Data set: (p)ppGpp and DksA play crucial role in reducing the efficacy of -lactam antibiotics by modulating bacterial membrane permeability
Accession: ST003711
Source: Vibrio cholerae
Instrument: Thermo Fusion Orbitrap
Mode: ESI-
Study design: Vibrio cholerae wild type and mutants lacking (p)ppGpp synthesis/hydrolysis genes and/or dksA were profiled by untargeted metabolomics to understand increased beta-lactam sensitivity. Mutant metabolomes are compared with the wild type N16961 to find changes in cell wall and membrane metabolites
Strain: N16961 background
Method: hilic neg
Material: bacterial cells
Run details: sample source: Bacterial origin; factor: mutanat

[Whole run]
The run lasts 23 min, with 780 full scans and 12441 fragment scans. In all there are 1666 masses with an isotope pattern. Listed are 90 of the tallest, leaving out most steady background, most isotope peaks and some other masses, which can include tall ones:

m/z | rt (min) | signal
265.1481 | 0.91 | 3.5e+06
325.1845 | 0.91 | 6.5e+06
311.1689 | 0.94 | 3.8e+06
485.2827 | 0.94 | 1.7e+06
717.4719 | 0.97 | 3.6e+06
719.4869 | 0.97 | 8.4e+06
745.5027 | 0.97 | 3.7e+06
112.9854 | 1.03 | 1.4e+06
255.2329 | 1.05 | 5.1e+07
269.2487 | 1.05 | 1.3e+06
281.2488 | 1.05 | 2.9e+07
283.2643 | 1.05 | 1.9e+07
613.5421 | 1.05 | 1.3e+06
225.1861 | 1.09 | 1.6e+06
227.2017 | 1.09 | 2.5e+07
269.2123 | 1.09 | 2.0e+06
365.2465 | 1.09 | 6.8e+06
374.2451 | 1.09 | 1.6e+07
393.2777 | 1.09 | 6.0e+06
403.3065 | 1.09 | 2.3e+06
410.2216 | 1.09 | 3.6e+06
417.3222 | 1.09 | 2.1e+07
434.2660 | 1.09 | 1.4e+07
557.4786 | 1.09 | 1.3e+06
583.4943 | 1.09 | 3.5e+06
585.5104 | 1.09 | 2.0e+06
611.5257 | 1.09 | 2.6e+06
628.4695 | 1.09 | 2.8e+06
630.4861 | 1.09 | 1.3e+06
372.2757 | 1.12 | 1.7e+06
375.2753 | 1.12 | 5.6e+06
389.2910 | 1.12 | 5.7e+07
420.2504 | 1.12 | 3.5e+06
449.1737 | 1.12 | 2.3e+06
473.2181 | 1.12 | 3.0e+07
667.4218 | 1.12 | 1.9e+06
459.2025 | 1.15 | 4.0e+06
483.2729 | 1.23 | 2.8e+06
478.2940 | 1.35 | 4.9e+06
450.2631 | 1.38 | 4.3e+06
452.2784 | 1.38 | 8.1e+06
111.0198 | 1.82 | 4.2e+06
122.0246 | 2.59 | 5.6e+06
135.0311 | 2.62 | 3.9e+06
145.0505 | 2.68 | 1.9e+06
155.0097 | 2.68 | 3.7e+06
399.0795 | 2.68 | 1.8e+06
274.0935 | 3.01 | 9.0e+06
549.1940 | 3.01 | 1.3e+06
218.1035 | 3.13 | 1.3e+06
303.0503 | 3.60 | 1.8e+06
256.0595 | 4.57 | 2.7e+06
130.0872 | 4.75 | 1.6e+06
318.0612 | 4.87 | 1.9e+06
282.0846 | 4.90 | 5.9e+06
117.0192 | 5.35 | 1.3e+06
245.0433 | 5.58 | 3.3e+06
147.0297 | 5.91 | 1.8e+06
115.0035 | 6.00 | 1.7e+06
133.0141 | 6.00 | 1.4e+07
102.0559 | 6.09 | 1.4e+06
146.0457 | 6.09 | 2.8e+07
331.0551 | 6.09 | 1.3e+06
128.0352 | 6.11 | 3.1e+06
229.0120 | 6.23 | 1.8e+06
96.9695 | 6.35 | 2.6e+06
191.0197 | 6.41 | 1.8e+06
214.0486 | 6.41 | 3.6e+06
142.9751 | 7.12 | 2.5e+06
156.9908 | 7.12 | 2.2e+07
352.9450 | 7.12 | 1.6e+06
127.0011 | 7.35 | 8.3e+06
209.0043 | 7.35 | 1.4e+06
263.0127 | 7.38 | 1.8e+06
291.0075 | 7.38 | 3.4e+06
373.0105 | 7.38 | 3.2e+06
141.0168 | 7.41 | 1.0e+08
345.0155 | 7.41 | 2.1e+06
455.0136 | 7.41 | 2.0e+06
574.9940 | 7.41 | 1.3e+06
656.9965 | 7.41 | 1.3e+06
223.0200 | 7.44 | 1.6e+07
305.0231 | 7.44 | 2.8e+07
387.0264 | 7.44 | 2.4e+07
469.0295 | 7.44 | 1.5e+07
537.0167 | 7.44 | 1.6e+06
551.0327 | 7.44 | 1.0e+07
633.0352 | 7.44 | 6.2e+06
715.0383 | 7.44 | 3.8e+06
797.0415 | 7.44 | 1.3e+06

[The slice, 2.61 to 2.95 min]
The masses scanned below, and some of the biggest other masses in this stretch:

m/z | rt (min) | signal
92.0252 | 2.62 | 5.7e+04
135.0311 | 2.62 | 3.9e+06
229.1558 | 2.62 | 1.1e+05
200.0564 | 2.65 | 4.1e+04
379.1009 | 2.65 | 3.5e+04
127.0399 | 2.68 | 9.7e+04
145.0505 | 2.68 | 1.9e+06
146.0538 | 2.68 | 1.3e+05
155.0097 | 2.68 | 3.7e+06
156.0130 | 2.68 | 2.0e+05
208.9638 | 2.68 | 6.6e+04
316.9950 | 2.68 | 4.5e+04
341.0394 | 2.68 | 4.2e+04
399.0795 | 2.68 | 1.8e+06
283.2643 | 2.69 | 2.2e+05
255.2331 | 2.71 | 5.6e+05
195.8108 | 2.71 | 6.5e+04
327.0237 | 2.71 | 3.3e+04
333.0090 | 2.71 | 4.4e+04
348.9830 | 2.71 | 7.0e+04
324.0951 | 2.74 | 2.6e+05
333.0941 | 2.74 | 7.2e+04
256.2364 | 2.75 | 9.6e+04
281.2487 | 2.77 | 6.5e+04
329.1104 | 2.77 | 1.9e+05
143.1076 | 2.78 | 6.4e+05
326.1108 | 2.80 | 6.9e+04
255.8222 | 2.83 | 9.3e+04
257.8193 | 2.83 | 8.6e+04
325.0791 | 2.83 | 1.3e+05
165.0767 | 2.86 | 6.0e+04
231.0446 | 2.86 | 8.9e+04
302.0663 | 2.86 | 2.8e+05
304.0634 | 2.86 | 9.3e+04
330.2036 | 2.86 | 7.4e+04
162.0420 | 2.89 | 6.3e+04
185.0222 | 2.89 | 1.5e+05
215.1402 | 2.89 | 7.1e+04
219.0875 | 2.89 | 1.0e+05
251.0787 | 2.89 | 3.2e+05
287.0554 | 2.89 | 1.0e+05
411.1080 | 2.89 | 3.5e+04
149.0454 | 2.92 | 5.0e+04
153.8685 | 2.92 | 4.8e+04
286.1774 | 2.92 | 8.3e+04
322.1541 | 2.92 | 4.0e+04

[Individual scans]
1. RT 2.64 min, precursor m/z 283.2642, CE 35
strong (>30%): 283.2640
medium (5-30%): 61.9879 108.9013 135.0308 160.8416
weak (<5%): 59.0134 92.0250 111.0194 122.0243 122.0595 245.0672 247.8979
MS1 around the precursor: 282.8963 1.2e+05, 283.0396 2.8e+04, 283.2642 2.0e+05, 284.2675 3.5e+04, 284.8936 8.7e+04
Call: Best ion formula, uncertain: C18H35O2-.

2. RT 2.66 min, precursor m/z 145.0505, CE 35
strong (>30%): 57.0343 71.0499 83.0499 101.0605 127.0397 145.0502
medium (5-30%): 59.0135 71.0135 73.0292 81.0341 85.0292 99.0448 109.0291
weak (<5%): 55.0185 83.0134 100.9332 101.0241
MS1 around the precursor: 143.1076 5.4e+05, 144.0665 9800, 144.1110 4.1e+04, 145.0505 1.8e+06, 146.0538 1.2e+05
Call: Composition C6H9O4-; not identified further.
Peak formulas, by exact mass: m/z 57.0343 C3H5O- (loss of C3H4O3) | m/z 59.0135 C2H3O2- (loss of C4H6O2) | m/z 71.0135 C3H3O2- (loss of C3H6O2) | m/z 71.0499 C4H7O- (loss of C2H2O3) | m/z 73.0292 C3H5O2- (loss of C3H4O2) | m/z 81.0341 C5H5O- (loss of CH2O2 + H2O) | m/z 83.0499 C5H7O- (loss of CH2O3) | m/z 85.0292 C4H5O2- (loss of C2H4O2) | m/z 99.0448 C5H7O2- (loss of CH2O2) | m/z 101.0605 C5H9O2- (loss of CO2) | m/z 109.0291 C6H5O2- (loss of 2 H2O) | m/z 127.0397 C6H7O3- (loss of H2O) | m/z 145.0502 C6H9O4- precursor

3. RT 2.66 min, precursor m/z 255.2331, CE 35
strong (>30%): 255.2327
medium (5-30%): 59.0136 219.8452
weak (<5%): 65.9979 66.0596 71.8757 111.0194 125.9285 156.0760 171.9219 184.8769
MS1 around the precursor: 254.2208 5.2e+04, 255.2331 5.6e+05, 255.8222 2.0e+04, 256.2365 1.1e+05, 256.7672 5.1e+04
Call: Likely formula C16H32O2 ([M-H]-, ion C16H31O2-).

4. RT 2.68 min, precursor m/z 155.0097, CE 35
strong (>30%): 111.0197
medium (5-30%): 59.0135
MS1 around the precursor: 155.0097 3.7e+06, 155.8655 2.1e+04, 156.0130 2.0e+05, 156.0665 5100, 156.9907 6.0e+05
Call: Likely formula C5H4N2O4 ([M-H]-, ion C5H3N2O4-).
Peak formulas, by exact mass: m/z 59.0135 C2H3O2- (loss of C3N2O2) | m/z 111.0197 C4H3N2O2- (loss of CO2)
Chance of each structure for C5H4N2O4 [M-H]-: Orotic acid, O=C(O)c1cc(O)nc(O)n1: 0.33 | other: 0.67

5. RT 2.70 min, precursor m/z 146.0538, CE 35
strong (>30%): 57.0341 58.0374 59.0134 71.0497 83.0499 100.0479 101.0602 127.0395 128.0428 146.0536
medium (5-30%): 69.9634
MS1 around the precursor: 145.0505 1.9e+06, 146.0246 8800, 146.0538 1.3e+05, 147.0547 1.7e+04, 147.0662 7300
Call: Best ion formula, uncertain: C6H9O4-. What was isolated is the M+1 isotope of that ion.

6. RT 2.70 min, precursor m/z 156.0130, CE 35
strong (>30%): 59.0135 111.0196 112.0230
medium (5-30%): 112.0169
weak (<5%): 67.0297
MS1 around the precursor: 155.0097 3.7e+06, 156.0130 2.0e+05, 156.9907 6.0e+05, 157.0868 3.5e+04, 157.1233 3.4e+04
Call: Likely formula C5H4N2O4 ([M-H]-, ion C5H3N2O4-). What was isolated is the M+1 isotope of that ion.

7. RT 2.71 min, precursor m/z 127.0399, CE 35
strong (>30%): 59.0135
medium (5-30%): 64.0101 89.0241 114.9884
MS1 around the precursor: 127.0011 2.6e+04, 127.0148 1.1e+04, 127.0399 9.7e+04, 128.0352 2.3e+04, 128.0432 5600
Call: Elutes with scan 2, whose fragments include this mass, so it may be a piece broken off in the ion source. From this scan alone: Composition C6H7O3-; not identified further.
Peak formulas, by exact mass: m/z 59.0135 C2H3O2- (loss of C4H4O) | m/z 89.0241 C3H5O3- (loss of C3H2)

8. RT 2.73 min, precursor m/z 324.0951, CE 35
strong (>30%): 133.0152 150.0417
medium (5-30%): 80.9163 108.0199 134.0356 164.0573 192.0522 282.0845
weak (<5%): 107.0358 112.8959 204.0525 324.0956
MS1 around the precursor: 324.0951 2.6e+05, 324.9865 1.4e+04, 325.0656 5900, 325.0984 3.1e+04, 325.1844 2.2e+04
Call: Likely formula C12H15N5O6 ([M-H]-, ion C12H14N5O6-).
Peak formulas, by exact mass: m/z 108.0199 C4H2N3O- | m/z 134.0356 C6H4N3O- (loss of C6H10N2O5) | m/z 150.0417 C5H4N5O- (loss of C7H10O5) | m/z 164.0573 C6H6N5O- (loss of C6H8O5) | m/z 192.0522 C7H6N5O2- (loss of C5H8O4) | m/z 324.0956 C12H14N5O6- precursor
Chance of each structure for C12H15N5O6 [M-H]-: CC(=O)NC1=NC(=O)C2N=CN(C3OC(CO)C(O)C3O)C2=N1: 0.24 | CC(=O)OCC1OC(n2cnc3c(=O)[nH]c(N)nc32)C(O)C1O: 0.04 | other: 0.72

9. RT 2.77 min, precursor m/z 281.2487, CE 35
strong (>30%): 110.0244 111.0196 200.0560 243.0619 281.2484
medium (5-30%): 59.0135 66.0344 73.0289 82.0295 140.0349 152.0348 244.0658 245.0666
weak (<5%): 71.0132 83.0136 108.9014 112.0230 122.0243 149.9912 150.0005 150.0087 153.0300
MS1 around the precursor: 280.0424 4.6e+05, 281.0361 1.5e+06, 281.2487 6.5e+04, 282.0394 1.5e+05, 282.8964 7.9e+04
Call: Best ion formula, uncertain: C18H33O2-. A better scan would help confirm this. Much of the strong signal is not assigned to this ion. The spectrum may be mixed.

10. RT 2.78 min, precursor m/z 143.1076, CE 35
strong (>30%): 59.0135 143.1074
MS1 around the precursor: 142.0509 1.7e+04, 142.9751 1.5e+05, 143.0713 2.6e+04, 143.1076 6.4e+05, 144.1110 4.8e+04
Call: Likely formula C8H16O2 ([M-H]-, ion C8H15O2-). A better scan would help confirm this.
Peak formulas, by exact mass: m/z 59.0135 C2H3O2- (loss of C6H12) | m/z 143.1074 C8H15O2- precursor
Chance of each structure for C8H16O2 [M-H]-: Hexyl acetate, CCCCCCOC(C)=O: 0.22 | other: 0.78

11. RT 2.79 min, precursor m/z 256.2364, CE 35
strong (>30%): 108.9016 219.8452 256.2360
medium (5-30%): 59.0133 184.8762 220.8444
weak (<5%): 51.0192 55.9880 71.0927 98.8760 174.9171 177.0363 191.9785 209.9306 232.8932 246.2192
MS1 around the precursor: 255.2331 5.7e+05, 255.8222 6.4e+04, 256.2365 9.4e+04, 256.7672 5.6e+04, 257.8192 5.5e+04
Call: Composition C16H31O2-; not identified further. What was isolated is the M+1 isotope of that ion. The spectrum may be mixed.

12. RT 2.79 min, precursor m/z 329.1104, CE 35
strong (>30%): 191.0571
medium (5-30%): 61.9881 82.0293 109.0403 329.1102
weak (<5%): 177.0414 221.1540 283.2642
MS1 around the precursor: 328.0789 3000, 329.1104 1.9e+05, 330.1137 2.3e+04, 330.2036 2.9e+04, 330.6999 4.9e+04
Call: Formula only (level 4): ion C12H17N4O7-; adduct uncertain.
Peak formulas, by exact mass: m/z 82.0293 C4H4NO- | m/z 109.0403 C5H5N2O- | m/z 177.0414 C7H5N4O2- (loss of C5H12O5) | m/z 191.0571 C8H7N4O2- (loss of C4H10O5) | m/z 329.1102 C12H17N4O7- precursor

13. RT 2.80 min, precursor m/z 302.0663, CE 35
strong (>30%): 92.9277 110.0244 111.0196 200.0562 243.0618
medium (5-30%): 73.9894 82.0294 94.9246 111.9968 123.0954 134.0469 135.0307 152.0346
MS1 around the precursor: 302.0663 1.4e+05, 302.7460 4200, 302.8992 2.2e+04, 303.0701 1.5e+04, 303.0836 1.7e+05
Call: Best ion formula, uncertain: C10H13ClN5O4-. A better scan would help confirm this.

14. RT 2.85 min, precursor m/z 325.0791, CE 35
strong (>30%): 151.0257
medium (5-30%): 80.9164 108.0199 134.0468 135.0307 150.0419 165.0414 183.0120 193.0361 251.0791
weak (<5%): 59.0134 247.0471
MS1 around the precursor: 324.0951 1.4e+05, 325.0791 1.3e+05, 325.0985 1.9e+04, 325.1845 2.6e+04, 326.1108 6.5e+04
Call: Likely formula C12H14N4O7 ([M-H]-, ion C12H13N4O7-).
Peak formulas, by exact mass: m/z 108.0199 C4H2N3O- | m/z 135.0307 C5H3N4O- (loss of C7H10O6) | m/z 151.0257 C5H3N4O2- (loss of C7H10O5) | m/z 165.0414 C6H5N4O2- (loss of C6H8O5) | m/z 193.0361 C7H5N4O3- (loss of C5H8O4)
Chance of each structure for C12H14N4O7 [M-H]-: CC(=O)OCC1OC(n2cnc3c(=O)[nH]c(=O)[nH]c32)C(O)C1O: 0.29 | other: 0.71

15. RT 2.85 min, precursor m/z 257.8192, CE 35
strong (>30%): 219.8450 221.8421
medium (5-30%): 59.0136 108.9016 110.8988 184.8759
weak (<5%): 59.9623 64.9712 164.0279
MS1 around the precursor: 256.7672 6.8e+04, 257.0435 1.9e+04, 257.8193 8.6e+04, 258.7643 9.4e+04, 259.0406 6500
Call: Likely inorganic or metal-containing ion.

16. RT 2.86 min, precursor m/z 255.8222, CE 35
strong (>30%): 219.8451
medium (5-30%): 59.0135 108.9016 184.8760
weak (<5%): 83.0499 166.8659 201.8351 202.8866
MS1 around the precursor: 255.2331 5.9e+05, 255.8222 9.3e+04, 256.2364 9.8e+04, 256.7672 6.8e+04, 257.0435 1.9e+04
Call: Likely inorganic or metal-containing ion. The spectrum may be mixed.

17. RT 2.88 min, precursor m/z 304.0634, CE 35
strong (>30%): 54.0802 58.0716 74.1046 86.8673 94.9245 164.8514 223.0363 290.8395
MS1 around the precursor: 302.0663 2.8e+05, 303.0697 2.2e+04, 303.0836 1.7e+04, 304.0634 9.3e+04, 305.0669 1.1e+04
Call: Best ion formula, uncertain: C10H13ClN5O4-. What was isolated is the M+2 isotope of that ion.

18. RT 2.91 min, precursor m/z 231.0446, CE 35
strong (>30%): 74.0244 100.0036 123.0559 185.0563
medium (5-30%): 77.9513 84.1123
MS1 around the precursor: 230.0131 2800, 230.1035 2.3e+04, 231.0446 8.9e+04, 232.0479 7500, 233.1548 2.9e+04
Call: Likely formula C8H12N2O4S ([M-H]-, ion C8H11N2O4S-).
Peak formulas, by exact mass: m/z 74.0244 C2H4NO2- (loss of C6H7NO2S) | m/z 100.0036 C3H2NO3- (loss of C5H9NOS) | m/z 123.0559 C6H7N2O- (loss of C2H4O3S) | m/z 185.0563 C7H9N2O4- (loss of CH2S)

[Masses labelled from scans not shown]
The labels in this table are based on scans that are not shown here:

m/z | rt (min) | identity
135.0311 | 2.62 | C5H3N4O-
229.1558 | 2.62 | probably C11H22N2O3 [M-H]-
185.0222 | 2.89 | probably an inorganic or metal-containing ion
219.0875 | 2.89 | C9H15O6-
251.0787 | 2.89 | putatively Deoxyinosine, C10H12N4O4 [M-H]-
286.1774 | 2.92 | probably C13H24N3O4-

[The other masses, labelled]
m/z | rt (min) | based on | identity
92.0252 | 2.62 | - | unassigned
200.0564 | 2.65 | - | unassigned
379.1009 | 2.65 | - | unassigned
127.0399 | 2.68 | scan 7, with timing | C6H7O3-, probably an in-source fragment of the molecule that gives 145.0505 (C6H9O4-)
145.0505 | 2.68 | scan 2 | C6H9O4-
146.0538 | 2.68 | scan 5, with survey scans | probably an isotope peak of 145.0505
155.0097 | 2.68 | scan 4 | probably C5H4N2O4 [M-H]-
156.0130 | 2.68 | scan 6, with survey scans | probably an isotope peak of 155.0097
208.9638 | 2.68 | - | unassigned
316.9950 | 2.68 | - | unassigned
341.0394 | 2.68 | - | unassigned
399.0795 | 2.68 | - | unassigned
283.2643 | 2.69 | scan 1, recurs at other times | tentatively C18H35O2- (perhaps background, or a peak's tail)
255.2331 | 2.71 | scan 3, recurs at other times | probably C16H32O2 [M-H]- (perhaps background, or a peak's tail)
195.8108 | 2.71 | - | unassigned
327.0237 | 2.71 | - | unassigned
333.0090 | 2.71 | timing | probably [2M+Na-2H]- of the molecule that gives 155.0097 (C5H4N2O4)
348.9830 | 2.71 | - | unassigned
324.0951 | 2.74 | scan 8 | probably C12H15N5O6 [M-H]-
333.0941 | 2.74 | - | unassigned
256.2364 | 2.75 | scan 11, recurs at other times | perhaps an isotope peak of C16H31O2- (perhaps background, or a peak's tail)
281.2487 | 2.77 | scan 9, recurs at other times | tentatively C18H33O2- (the spectrum may be mixed) (perhaps background, or a peak's tail)
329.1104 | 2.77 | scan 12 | C12H17N4O7-
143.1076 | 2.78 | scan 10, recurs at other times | probably C8H16O2 [M-H]- (perhaps background, or a peak's tail)
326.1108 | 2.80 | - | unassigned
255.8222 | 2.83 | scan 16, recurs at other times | probably an inorganic or metal-containing ion (perhaps background, or a peak's tail)
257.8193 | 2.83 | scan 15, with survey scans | probably an isotope peak of 255.8222
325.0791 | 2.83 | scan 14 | probably C12H14N4O7 [M-H]-
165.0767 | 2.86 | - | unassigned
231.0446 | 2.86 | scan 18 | probably C8H12N2O4S [M-H]-
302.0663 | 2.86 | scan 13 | tentatively C10H13ClN5O4-
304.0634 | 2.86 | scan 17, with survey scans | probably an isotope peak of 302.0663
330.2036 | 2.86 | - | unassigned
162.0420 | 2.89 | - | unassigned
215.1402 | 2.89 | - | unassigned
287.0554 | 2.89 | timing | probably [M+Cl]- of the molecule that gives 251.0787 (putatively Deoxyinosine)
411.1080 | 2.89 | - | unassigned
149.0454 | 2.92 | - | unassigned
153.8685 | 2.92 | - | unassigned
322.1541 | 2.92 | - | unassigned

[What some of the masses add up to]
- At 2.68 min, 2 masses probably come from one molecule, C5H4N2O4: 155.0097 [M-H]- and 333.0090 [2M+Na-2H]-.
- At 2.89 min, 2 masses probably come from one molecule, putatively Deoxyinosine (C10H12N4O4): 251.0787 [M-H]- and 287.0554 [M+Cl]-.